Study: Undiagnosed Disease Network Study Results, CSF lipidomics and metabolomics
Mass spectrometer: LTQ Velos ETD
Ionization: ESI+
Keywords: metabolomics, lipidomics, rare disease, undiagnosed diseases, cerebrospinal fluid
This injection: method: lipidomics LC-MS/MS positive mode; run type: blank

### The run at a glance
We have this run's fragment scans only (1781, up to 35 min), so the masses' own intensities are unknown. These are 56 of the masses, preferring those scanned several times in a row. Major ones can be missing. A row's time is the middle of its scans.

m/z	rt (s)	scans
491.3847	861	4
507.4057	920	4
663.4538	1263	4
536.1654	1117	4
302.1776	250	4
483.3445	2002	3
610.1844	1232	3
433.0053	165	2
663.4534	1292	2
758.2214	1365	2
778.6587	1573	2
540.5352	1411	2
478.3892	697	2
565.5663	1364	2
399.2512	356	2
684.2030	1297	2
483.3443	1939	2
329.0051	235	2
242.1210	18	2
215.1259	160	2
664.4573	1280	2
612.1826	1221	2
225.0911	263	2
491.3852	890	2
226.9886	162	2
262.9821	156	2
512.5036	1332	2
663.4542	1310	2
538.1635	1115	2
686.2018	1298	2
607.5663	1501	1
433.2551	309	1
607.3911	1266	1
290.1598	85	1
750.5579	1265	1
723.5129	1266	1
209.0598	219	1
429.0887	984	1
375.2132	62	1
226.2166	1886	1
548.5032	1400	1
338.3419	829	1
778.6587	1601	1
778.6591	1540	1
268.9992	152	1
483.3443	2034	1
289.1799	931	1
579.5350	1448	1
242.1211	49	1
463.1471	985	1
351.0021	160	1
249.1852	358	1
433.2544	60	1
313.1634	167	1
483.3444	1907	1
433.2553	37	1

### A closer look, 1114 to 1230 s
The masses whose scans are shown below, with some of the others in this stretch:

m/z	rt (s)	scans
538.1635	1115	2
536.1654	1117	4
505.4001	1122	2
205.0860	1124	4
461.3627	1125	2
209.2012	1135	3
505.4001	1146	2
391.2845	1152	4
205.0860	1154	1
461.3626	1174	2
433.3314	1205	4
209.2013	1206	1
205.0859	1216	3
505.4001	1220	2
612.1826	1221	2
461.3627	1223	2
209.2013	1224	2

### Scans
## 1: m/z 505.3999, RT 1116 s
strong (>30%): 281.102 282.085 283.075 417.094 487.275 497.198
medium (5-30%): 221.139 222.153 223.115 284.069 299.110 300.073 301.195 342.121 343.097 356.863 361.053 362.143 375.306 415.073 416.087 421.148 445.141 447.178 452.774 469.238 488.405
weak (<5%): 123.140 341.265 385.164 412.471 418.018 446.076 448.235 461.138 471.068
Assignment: Ion formula probably C30H53N2O4+. A better scan would help confirm this. Some main peaks are unassigned, so the spectrum may be mixed.

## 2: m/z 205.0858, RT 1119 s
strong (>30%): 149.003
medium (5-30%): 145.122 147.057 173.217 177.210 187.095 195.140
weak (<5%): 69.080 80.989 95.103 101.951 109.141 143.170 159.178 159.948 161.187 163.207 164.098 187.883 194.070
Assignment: Ion formula probably C12H13O3+. A better scan would help confirm this. Some main peaks are unassigned, so the spectrum may be mixed.

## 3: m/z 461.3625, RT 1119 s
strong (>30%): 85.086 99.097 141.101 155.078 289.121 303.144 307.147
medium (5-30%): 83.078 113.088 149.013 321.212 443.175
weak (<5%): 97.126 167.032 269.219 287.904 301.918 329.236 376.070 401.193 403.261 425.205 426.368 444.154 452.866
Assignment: The ion is C29H49O4+. A better scan would help confirm this. Some main peaks are unassigned, so the spectrum may be mixed.

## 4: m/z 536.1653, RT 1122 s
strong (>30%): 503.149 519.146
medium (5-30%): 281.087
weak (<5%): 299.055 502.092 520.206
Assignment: Reads as siloxane background ion. A better scan would help confirm this.

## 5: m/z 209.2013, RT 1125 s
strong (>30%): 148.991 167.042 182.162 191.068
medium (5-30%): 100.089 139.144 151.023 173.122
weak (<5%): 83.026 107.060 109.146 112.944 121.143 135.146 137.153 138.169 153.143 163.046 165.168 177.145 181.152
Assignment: The ion is C13H25N2+. A better scan would help confirm this. Some main peaks are unassigned, so the spectrum may be mixed.

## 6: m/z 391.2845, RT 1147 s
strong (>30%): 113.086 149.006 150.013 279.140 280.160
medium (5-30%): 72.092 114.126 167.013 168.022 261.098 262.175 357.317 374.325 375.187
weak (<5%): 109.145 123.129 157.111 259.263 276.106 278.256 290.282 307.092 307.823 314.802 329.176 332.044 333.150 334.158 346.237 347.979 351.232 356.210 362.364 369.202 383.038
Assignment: The ion is C24H39O4+. A better scan would help confirm this. Some main peaks are unassigned, so the spectrum may be mixed.

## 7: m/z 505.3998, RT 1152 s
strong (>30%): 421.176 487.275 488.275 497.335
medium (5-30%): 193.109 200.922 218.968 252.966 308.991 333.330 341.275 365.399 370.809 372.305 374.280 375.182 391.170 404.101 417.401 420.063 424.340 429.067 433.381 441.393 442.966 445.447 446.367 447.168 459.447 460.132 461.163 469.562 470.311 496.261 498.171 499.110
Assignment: Ion formula probably C30H53N2O4+. A better scan would help confirm this. Some main peaks are unassigned, so the spectrum may be mixed.

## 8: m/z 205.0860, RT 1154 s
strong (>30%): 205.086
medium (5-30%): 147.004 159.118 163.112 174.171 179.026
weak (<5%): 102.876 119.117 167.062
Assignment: Ion formula probably C12H13O3+. A better scan would help confirm this.

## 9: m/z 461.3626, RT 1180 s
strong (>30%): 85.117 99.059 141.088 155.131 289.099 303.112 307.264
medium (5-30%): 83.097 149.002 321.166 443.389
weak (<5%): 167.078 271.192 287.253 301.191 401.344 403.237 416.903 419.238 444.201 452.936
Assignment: The ion is C29H49O4+. A better scan would help confirm this. Some main peaks are unassigned, so the spectrum may be mixed.

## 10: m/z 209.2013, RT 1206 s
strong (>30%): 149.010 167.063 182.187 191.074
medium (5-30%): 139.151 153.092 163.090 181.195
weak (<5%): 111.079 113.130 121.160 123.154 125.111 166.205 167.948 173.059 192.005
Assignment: The ion is C13H25N2+. A better scan would help confirm this. Some main peaks are unassigned, so the spectrum may be mixed.

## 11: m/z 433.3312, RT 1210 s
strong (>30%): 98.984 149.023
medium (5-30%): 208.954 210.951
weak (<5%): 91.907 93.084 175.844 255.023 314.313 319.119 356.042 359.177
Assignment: Ion formula probably C27H45O4+.
Chance of each structure for C27H44O4 [M+H]+:
  2-O-decyl 1-O-nonyl benzene-1,2-dicarboxylate, CCCCCCCCCCOC(=O)c1ccccc1C(=O)OCCCCCCCCC 16%
  something else 84%

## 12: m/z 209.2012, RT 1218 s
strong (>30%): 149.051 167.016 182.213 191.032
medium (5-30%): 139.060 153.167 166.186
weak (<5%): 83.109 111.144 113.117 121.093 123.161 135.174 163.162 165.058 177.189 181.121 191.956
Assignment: The ion is C13H25N2+. A better scan would help confirm this. Some main peaks are unassigned, so the spectrum may be mixed.

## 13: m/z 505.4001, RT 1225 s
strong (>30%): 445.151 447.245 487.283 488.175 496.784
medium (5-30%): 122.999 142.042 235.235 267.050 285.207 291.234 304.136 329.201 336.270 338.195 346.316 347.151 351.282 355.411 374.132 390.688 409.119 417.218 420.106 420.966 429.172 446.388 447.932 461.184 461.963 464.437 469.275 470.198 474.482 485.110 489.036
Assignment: Ion formula probably C30H53N2O4+. A better scan would help confirm this. Some main peaks are unassigned, so the spectrum may be mixed.

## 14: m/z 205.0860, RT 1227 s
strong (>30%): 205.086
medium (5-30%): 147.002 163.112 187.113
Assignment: The ion is C12H13O3+. A better scan would help confirm this.

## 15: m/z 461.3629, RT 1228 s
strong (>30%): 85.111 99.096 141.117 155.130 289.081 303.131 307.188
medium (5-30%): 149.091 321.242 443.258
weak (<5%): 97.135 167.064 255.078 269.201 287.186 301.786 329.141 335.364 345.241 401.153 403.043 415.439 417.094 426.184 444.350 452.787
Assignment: The ion is C29H49O4+. A better scan would help confirm this. Some main peaks are unassigned, so the spectrum may be mixed.

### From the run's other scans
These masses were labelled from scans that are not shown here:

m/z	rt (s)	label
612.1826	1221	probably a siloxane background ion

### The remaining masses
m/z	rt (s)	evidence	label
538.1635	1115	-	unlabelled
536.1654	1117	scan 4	probably a siloxane background ion
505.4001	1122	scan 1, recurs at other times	tentatively C30H53N2O4+ (the spectrum may be mixed) (perhaps background, or a peak's tail)
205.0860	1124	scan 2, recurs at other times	tentatively C12H13O3+ (the spectrum may be mixed) (perhaps background, or a peak's tail)
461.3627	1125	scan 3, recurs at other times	probably C29H49O4+ (the spectrum may be mixed) (perhaps background, or a peak's tail)
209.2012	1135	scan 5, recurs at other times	probably C13H25N2+ (the spectrum may be mixed) (perhaps background, or a peak's tail)
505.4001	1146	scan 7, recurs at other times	tentatively C30H53N2O4+ (the spectrum may be mixed) (perhaps background, or a peak's tail)
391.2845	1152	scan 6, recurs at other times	probably C24H39O4+ (the spectrum may be mixed) (perhaps background, or a peak's tail)
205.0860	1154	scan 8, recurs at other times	tentatively C12H13O3+ (perhaps background, or a peak's tail)
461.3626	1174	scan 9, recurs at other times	probably C29H49O4+ (the spectrum may be mixed) (perhaps background, or a peak's tail)
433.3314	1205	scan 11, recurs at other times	tentatively C27H45O4+ (perhaps background, or a peak's tail)
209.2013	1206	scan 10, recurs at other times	probably C13H25N2+ (the spectrum may be mixed) (perhaps background, or a peak's tail)
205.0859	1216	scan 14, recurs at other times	probably C12H13O3+ (perhaps background, or a peak's tail)
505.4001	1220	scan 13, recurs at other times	tentatively C30H53N2O4+ (the spectrum may be mixed) (perhaps background, or a peak's tail)
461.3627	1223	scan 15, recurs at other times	probably C29H49O4+ (the spectrum may be mixed) (perhaps background, or a peak's tail)
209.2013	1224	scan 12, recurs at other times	probably C13H25N2+ (the spectrum may be mixed) (perhaps background, or a peak's tail)